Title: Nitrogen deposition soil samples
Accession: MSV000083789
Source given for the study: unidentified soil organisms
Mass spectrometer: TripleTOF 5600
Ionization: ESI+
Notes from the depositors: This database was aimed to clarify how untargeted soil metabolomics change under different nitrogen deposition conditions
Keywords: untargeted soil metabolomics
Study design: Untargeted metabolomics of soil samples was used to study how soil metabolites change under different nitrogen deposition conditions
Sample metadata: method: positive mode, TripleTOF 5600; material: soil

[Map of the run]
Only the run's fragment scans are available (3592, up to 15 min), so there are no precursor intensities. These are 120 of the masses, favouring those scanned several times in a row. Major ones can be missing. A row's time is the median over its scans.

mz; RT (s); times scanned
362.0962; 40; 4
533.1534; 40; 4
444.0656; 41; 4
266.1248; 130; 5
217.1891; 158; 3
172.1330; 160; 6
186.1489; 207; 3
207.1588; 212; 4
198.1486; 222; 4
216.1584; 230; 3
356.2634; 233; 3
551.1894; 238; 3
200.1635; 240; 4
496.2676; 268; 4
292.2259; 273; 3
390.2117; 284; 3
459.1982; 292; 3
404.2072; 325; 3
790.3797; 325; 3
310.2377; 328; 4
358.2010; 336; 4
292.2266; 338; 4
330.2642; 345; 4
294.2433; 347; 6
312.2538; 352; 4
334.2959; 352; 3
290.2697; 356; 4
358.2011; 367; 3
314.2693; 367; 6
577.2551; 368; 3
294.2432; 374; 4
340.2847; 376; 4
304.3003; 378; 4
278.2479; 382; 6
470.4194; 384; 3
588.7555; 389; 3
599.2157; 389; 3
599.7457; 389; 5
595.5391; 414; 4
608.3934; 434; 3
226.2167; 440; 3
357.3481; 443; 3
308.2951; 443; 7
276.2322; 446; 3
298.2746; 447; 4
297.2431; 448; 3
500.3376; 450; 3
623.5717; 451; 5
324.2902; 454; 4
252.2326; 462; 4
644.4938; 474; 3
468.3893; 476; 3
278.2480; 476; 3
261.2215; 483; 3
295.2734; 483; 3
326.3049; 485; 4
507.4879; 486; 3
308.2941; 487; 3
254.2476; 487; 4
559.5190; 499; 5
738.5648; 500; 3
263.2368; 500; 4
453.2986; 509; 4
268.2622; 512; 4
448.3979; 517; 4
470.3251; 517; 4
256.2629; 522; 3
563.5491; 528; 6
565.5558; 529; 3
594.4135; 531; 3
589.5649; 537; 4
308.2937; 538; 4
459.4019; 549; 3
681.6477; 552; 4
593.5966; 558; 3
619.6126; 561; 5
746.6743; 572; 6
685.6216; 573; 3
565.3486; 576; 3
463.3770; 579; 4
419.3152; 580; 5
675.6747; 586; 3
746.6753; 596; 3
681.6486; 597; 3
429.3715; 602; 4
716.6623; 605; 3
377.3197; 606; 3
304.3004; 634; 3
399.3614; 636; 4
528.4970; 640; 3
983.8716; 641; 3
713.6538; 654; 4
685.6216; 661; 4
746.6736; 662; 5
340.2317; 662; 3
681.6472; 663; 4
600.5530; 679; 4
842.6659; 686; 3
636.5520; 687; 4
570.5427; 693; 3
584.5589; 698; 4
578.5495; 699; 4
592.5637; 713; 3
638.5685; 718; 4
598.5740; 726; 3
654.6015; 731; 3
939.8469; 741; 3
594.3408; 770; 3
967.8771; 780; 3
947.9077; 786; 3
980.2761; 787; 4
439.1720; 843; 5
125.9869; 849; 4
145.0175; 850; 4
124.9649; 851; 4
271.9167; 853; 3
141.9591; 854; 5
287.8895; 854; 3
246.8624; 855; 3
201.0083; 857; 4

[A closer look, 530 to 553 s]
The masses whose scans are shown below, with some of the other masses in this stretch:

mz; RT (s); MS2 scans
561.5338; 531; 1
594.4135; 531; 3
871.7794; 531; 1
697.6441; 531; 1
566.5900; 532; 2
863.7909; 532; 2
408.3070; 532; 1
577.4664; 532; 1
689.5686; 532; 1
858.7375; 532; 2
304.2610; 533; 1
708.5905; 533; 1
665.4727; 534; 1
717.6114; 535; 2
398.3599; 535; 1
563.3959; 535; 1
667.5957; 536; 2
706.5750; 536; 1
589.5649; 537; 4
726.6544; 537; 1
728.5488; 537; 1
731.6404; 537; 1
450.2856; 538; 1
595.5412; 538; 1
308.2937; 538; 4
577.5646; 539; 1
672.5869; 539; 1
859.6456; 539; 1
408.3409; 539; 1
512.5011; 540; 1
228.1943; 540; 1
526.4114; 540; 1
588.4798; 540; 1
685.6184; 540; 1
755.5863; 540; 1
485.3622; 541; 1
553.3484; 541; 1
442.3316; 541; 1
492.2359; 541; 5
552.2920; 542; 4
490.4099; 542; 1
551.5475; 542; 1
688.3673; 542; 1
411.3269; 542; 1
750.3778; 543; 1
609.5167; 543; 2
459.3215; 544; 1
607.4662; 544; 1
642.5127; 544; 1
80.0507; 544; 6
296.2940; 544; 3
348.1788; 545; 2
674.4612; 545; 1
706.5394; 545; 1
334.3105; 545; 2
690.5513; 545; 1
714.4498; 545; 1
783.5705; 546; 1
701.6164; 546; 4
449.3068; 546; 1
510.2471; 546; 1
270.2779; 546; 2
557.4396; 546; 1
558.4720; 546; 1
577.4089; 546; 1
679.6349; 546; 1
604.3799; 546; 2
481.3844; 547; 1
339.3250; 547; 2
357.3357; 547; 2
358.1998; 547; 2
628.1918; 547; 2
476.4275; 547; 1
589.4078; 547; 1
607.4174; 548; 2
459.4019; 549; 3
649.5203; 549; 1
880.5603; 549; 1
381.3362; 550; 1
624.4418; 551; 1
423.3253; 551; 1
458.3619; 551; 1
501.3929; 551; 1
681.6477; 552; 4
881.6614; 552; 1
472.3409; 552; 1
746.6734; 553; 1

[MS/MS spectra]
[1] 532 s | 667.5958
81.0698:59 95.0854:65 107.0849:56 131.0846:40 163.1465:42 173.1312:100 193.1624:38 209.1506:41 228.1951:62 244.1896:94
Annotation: Candidate ion formulas, none certain: C40H79N2O5+, score 0.34. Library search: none.

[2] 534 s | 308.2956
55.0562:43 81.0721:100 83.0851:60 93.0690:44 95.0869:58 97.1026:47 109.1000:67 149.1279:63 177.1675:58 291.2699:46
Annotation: Composition C20H38NO+; not identified further. Much of the strong signal is not assigned to this ion.

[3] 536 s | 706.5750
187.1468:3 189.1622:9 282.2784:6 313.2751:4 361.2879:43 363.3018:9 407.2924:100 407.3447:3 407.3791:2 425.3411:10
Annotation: Ion formula probably C44H77NNaO4+. This ion alone may not settle the call.
Assigned peaks: 282.2784 = C18H36NO+ | 407.2924 = C26H40NaO2+

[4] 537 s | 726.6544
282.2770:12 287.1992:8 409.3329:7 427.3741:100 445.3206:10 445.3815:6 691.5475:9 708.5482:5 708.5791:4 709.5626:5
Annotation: Ion formula probably C46H84N3O3+. This ion alone may not settle the call.
Assigned peaks: 282.2770 = C18H36NO+ | 287.1992 = C19H27O2+ | 445.3815 = C28H49N2O2+

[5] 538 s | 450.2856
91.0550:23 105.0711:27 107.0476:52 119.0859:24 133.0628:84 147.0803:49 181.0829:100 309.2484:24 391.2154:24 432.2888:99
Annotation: Precursor loses C3H9N to 391.2154. Low-mass fragments fit 119.0859 C9H11+, 91.0550 C7H7+. No formula scored well. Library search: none.

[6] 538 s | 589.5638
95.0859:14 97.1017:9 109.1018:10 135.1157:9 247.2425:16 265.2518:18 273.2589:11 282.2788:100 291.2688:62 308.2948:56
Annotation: Ion C38H73N2O2+, likely [M+H]+ of C38H72N2O2; structure open.
Assigned peaks: 95.0859 = C7H11+ | 97.1017 = C7H13+ | 109.1018 = C8H13+ | 135.1157 = C10H15+ | 247.2425 = C18H31+ | 265.2518 = C18H33O+ | 273.2589 = C20H33+ | 282.2788 = C18H36NO+ | 291.2688 = C20H35O+ | 308.2948 = C20H38NO+

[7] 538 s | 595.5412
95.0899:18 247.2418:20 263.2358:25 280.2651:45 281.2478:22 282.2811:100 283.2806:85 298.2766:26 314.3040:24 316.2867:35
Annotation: Ion formula probably C36H71N2O4+.
Assigned peaks: 247.2418 = C18H31+ | 263.2358 = C18H31O+ | 280.2651 = C18H34NO+ | 281.2478 = C18H33O2+ | 282.2811 = C18H36NO+ | 298.2766 = C18H36NO2+ | 314.3040 = C19H40NO2+ | 316.2867 = C18H38NO3+

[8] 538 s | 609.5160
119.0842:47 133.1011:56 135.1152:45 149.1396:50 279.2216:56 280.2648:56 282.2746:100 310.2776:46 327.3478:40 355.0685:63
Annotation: Low-mass fragments fit 149.1396 C5H17N4O+. No formula scored well. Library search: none.

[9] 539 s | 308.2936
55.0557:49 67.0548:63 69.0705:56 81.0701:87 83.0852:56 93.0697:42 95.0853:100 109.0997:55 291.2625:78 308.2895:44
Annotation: Ion C20H38NO+, likely [M+H]+ of C20H37NO; structure open.
Assigned peaks: 55.0557 = C4H7+ | 67.0548 = C5H7+ | 69.0705 = C5H9+ | 81.0701 = C6H9+ | 83.0852 = C6H11+ | 93.0697 = C7H9+ | 95.0853 = C7H11+ | 109.0997 = C8H13+

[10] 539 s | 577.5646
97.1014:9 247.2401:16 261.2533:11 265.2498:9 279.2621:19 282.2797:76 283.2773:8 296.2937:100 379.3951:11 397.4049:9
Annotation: Ion formula probably C37H73N2O2+.
Assigned peaks: 97.1014 = C7H13+ | 261.2533 = C14H33N2O2+ | 282.2797 = C18H36NO+ | 296.2937 = C19H38NO+ | 379.3951 = C26H51O+ | 397.4049 = C26H53O2+

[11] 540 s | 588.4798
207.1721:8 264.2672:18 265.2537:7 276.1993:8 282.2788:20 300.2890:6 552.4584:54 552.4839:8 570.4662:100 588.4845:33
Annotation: Ion C33H66NO7+, likely [M+H]+ of C33H65NO7; structure open.

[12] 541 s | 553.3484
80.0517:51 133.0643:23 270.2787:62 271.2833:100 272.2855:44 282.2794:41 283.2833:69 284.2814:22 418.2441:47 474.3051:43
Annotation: Ion formula probably C32H50NaO6+. This ion alone may not settle the call. Much of the strong signal is not assigned to this ion.

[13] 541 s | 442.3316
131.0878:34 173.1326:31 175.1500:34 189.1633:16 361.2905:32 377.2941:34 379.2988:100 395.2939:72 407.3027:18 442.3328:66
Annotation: Ion formula probably C28H44NO3+.
Assigned peaks: 173.1326 = C13H17+ | 189.1633 = C14H21+ | 361.2905 = C27H37+ | 379.2988 = C27H39O+ (loss of CH5NO2) | 395.2939 = C27H39O2+ (loss of CH5NO) | 442.3328 = C28H44NO3+ (precursor)

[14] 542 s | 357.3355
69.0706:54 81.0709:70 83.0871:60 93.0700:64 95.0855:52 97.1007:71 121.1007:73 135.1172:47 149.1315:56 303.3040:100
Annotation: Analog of 16-hydroxypalmitic acid (O=C(O)CCCCCCCCCCCCCCCO); mass difference +84.0939, +C6H12. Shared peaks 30, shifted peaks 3. So [M+H]+ of C22H44O3. Most simply C6H12 more (longer chain), position undetermined. The scaffold is a hypothesis.
Assigned peaks: 69.0706 = C5H9+ | 81.0709 = C6H9+ | 83.0871 = C6H11+ | 93.0700 = C7H9+ | 95.0855 = C7H11+ | 97.1007 = C7H13+ | 121.1007 = C9H13+ | 135.1172 = C10H15+ | 149.1315 = C11H17+ | 303.3040 = C22H39+ (loss of 3 H2O)

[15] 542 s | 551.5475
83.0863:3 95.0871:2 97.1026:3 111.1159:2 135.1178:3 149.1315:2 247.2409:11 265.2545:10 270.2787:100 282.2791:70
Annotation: Composition C35H71N2O2+; not identified further.
Assigned peaks: 247.2409 = C18H31+ | 265.2545 = C18H33O+ | 270.2787 = C17H36NO+ | 282.2791 = C18H36NO+

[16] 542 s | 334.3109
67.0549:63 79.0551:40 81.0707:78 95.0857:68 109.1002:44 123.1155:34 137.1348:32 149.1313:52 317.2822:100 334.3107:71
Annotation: Composition C22H40NO+; not identified further.
Assigned peaks: 67.0549 = C5H7+ | 79.0551 = C6H7+ | 81.0707 = C6H9+ | 95.0857 = C7H11+ | 109.1002 = C8H13+ | 123.1155 = C9H15+ | 149.1313 = C11H17+ | 317.2822 = C22H37O+ (loss of NH3) | 334.3107 = C22H40NO+ (precursor)

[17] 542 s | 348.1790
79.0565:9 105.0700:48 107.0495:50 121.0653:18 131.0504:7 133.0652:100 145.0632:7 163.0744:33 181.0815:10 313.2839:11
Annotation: Ion C19H26NO5+, likely [M+NH4]+ of C19H22O5; structure open.
Ranked candidates for C19H22O5 [M+NH4]+: OCC(O)COc1ccc(Cc2ccc(OCC3CO3)cc2)cc1: 13% | OCC(O)COc1ccccc1Cc1ccccc1OCC1CO1: 6% | OCC(O)COc1ccccc1Cc1ccc(OCC2CO2)cc1: 5% | something else: 76%
Assigned peaks: 105.0700 = C8H9+ | 107.0495 = C7H7O+ | 121.0653 = C8H9O+ | 131.0504 = C9H7O+ | 133.0652 = C9H9O+ | 163.0744 = C10H11O2+

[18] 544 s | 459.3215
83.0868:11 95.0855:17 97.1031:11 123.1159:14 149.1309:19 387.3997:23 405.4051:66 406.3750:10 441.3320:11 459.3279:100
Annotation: Low-mass fragments fit 95.0855 C7H11+, 83.0868 C6H11+. No formula scored well. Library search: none.

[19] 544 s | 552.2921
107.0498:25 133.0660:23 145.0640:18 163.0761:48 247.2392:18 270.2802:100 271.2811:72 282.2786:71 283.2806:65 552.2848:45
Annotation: Ion formula probably C32H42NO7+. A better scan would help confirm this.

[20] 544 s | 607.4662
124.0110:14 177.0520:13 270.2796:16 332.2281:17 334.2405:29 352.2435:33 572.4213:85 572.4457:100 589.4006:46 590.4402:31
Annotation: Ion formula probably C38H64NaO4+. This ion alone may not settle the call.

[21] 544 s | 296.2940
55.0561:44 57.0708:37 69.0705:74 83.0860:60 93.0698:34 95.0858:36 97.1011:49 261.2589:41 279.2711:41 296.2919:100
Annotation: Tentatively the lipid FA 19:1 amide (C19H37NO, [M+H]+).
Assigned peaks: 57.0708 = C4H9+ | 69.0705 = C5H9+ | 83.0860 = C6H11+ | 93.0698 = C7H9+ | 95.0858 = C7H11+ | 97.1011 = C7H13+ | 261.2589 = C19H33+ (loss of H2O + NH3) | 296.2919 = C19H38NO+ (precursor)

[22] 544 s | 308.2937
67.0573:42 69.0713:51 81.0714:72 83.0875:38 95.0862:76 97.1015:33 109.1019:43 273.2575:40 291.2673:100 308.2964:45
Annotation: Ion C20H38NO+, likely [M+H]+ of C20H37NO; structure open.
Assigned peaks: 69.0713 = C5H9+ | 81.0714 = C6H9+ | 95.0862 = C7H11+ | 97.1015 = C7H13+ | 109.1019 = C8H13+ | 273.2575 = C20H33+ (loss of H2O + NH3) | 291.2673 = C20H35O+ (loss of NH3) | 308.2964 = C20H38NO+ (precursor)

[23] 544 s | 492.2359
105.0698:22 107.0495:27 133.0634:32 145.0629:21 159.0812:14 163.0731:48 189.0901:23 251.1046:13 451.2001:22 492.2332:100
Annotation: Composition C29H34NO6+; not identified further.
Assigned peaks: 105.0698 = C8H9+ | 107.0495 = C7H7O+ | 133.0634 = C9H9O+ | 159.0812 = C11H11O+ | 189.0901 = C12H13O2+ | 251.1046 = C17H15O2+ | 492.2332 = C29H34NO6+ (precursor)

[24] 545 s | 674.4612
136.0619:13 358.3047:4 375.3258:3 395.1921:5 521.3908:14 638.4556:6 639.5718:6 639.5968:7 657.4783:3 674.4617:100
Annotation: No formula scored well. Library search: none.

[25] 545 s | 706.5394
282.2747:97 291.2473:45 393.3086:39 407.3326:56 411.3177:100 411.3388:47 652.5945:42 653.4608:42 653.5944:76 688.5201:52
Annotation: Ion formula probably C38H77NO8P+. A better scan would help confirm this.

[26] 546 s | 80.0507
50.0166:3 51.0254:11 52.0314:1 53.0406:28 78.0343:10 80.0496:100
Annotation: Composition C5H6N+; not identified further.

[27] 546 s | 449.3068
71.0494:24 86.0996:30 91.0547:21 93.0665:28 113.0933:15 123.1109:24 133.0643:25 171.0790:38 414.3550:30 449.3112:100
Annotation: Low-mass fragments fit 91.0547 C7H7+. No formula scored well. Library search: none.

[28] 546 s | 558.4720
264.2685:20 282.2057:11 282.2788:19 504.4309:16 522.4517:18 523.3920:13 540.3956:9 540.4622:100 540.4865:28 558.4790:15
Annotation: Ion formula probably C32H64NO6+.
Assigned peaks: 264.2685 = C18H34N+ | 282.2057 = C16H28NO3+ | 282.2788 = C18H36NO+ | 522.4517 = C32H60NO4+ (loss of 2 H2O) | 540.4622 = C32H62NO5+ (loss of H2O) | 558.4790 = C32H64NO6+ (precursor)

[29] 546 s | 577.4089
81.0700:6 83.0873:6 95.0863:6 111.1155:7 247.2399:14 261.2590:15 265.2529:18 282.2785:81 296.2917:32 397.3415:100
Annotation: Low-mass fragments fit 111.1155 C8H15+, 95.0863 C7H11+, 81.0700 C6H9+. No formula scored well. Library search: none.

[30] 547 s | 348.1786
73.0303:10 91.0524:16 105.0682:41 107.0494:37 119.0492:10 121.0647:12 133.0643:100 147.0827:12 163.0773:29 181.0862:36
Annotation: Ion C19H26NO5+, likely [M+NH4]+ of C19H22O5; structure open.
Ranked candidates for C19H22O5 [M+NH4]+: OCC(O)COc1ccc(Cc2ccc(OCC3CO3)cc2)cc1: 13% | OCC(O)COc1ccccc1Cc1ccccc1OCC1CO1: 6% | OCC(O)COc1ccccc1Cc1ccc(OCC2CO2)cc1: 5% | something else: 76%
Assigned peaks: 107.0494 = C7H7O+ | 119.0492 = C8H7O+ | 121.0647 = C8H9O+ | 133.0643 = C9H9O+ | 181.0862 = C10H13O3+

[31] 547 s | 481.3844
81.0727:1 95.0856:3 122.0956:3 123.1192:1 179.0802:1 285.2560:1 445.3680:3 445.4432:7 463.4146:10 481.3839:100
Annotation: Composition C27H54NaO5+; not identified further. This ion alone may not settle the call.

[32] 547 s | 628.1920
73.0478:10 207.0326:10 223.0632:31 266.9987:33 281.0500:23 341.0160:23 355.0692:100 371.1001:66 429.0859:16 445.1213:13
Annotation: No formula scored well. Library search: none.

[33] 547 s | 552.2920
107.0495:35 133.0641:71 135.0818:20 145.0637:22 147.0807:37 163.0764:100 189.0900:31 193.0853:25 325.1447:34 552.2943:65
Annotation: Ion formula probably C32H42NO7+.
Assigned peaks: 107.0495 = C7H7O+ | 133.0641 = C9H9O+ | 135.0818 = C9H11O+ | 145.0637 = C10H9O+ | 147.0807 = C10H11O+ | 163.0764 = C10H11O2+ | 189.0900 = C12H13O2+ | 193.0853 = C11H13O3+ | 325.1447 = C20H21O4+ | 552.2943 = C32H42NO7+ (precursor)

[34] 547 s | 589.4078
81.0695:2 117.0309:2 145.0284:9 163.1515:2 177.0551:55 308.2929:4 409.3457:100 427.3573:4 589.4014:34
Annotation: Composition C35H57O7+; not identified further. This ion alone may not settle the call.
Assigned peaks: 145.0284 = C9H5O2+ | 177.0551 = C10H9O3+ | 409.3457 = C29H45O+ | 427.3573 = C29H47O2+

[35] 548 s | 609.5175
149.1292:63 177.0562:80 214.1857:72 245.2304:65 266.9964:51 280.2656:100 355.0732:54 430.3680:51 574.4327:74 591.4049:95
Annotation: No formula scored well. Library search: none.

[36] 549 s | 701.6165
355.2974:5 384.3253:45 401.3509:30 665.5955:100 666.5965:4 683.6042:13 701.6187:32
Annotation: Tentatively CCCCCCC(O)CCCCCCCCCCC(=O)NCc1cccc(CNC(=O)CCCCCCCCCCC(O)CCCCCC)c1 or a related isomer (C44H80N2O4, [M+H]+). Likely class: Fatty Acyls.
Assigned peaks: 384.3253 = C26H42NO+ | 401.3509 = C26H45N2O+ | 665.5955 = C44H77N2O2+ (loss of 2 H2O) | 683.6042 = C44H79N2O3+ (loss of H2O) | 701.6187 = C44H81N2O4+ (precursor)

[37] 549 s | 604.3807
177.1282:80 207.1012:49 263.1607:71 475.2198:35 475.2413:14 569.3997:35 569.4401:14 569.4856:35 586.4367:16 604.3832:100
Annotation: Tentatively Cc1cc(CCC(=O)OCCOCCOCCOC(=O)CCc2cc(C)c(O)c(C(C)(C)C)c2)cc(C(C)(C)C)c1O (C34H50O8, [M+NH4]+).

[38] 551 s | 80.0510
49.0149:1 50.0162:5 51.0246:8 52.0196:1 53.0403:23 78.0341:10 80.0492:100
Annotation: Composition C5H6N+; not identified further.

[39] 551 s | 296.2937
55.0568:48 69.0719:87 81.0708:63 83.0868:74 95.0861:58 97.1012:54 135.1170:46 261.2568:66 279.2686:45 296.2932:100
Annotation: Composition C19H38NO+; not identified further. Likely class: Fatty Acyls.
Assigned peaks: 81.0708 = C6H9+ | 83.0868 = C6H11+ | 95.0861 = C7H11+ | 97.1012 = C7H13+ | 135.1170 = C10H15+ | 261.2568 = C19H33+ (loss of H2O + NH3) | 279.2686 = C19H35O+ (loss of NH3) | 296.2932 = C19H38NO+ (precursor)

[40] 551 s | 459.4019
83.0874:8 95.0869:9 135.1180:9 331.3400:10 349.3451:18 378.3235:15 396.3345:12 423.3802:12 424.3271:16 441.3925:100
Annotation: Tentatively the lipid MG 24:0;O (C27H54O5, [M+H]+).
Assigned peaks: 95.0869 = C7H11+ | 135.1180 = C10H15+ | 349.3451 = C24H45O+ | 423.3802 = C27H51O3+ (loss of 2 H2O) | 441.3925 = C27H53O4+ (loss of H2O)

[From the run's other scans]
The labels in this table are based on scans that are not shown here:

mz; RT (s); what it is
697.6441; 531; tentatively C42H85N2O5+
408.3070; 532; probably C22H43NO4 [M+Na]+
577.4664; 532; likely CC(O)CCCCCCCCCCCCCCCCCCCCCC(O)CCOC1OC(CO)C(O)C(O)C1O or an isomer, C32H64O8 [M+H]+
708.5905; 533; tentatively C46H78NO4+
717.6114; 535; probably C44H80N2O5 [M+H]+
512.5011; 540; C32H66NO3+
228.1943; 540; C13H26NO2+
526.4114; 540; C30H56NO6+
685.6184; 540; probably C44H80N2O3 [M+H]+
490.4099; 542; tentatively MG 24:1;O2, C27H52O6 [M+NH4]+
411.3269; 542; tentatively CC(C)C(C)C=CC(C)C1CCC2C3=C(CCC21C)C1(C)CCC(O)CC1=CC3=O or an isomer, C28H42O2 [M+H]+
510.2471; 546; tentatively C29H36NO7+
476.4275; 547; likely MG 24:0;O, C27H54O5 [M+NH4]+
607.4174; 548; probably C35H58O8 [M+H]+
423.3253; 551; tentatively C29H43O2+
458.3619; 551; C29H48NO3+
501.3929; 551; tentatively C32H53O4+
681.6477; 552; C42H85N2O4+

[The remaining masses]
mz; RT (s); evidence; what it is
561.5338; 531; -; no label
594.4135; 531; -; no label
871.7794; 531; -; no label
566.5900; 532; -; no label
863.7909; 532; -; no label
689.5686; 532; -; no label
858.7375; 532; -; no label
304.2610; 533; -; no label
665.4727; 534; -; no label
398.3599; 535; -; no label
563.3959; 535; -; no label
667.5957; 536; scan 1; no label
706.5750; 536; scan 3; tentatively C44H77NNaO4+
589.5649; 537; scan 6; probably C38H72N2O2 [M+H]+
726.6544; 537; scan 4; tentatively C46H84N3O3+
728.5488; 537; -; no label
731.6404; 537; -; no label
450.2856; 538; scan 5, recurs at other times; no label (perhaps background, or a peak's tail)
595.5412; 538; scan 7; tentatively C36H71N2O4+
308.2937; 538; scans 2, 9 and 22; probably C20H37NO [M+H]+
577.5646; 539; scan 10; tentatively C37H73N2O2+
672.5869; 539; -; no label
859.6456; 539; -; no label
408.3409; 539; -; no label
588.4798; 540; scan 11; probably C33H65NO7 [M+H]+
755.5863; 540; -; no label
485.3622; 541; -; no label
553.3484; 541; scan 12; tentatively C32H50NaO6+ (the spectrum may be mixed)
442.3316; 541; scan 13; tentatively C28H44NO3+
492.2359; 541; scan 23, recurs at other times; C29H34NO6+ (perhaps background, or a peak's tail)
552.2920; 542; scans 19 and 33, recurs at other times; tentatively C32H42NO7+ (perhaps background, or a peak's tail)
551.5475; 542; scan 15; C35H71N2O2+
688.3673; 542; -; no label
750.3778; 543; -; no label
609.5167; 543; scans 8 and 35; no label
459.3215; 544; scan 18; no label
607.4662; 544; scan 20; tentatively C38H64NaO4+
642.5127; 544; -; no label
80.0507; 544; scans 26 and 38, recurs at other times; probably C5H6N+ (perhaps background, or a peak's tail)
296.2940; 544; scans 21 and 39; tentatively FA 19:1 amide, C19H37NO [M+H]+, usually a lab contaminant
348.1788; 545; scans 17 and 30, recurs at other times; probably C19H22O5 [M+NH4]+ (perhaps background, or a peak's tail)
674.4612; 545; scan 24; no label
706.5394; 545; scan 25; tentatively C38H77NO8P+
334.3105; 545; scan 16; C22H40NO+
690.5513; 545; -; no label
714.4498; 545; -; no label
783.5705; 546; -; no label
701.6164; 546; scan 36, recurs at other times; tentatively CCCCCCC(O)CCCCCCCCCCC(=O)NCc1cccc(CNC(=O)CCCCCCCCCCC(O)CCCCCC)c1 or an isomer, C44H80N2O4 [M+H]+, usually a lab contaminant (perhaps background, or a peak's tail)
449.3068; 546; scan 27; no label
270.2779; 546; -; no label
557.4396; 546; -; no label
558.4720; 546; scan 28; tentatively C32H64NO6+
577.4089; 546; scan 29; no label
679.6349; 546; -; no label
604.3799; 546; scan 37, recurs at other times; tentatively Cc1cc(CCC(=O)OCCOCCOCCOC(=O)CCc2cc(C)c(O)c(C(C)(C)C)c2)cc(C(C)(C)C)c1O, C34H50O8 [M+NH4]+, usually a lab contaminant (perhaps background, or a peak's tail)
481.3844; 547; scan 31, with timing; probably [M+Na]+ of the molecule that gives 476.4275 (likely MG 24:0;O)
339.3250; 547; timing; probably [M+H-H2O]+ of the molecule that gives 357.3357 (C22H44O3)
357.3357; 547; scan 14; probably C22H44O3 [M+H]+
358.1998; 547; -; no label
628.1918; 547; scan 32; no label
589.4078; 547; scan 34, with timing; probably [M+H-H2O]+ of the molecule that gives 607.4174 (C35H58O8)
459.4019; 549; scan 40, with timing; probably [M+H]+ of the molecule that gives 476.4275 (likely MG 24:0;O)
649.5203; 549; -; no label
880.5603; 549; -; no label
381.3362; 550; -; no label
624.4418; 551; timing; probably [M+NH4]+ of the molecule that gives 607.4174 (C35H58O8)
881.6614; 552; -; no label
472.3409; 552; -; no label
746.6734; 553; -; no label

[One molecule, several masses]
- At 547 s, 2 masses probably come from one molecule, C22H44O3: 357.3357 [M+H]+ and 339.3250 [M+H-H2O]+.
- At 547 s, 3 masses probably come from one molecule, likely MG 24:0;O (C27H54O5): 476.4275 [M+NH4]+, 459.4019 [M+H]+ and 481.3844 [M+Na]+.
- At 548 s, 3 masses probably come from one molecule, C35H58O8: 607.4174 [M+H]+, 624.4418 [M+NH4]+ and 589.4078 [M+H-H2O]+.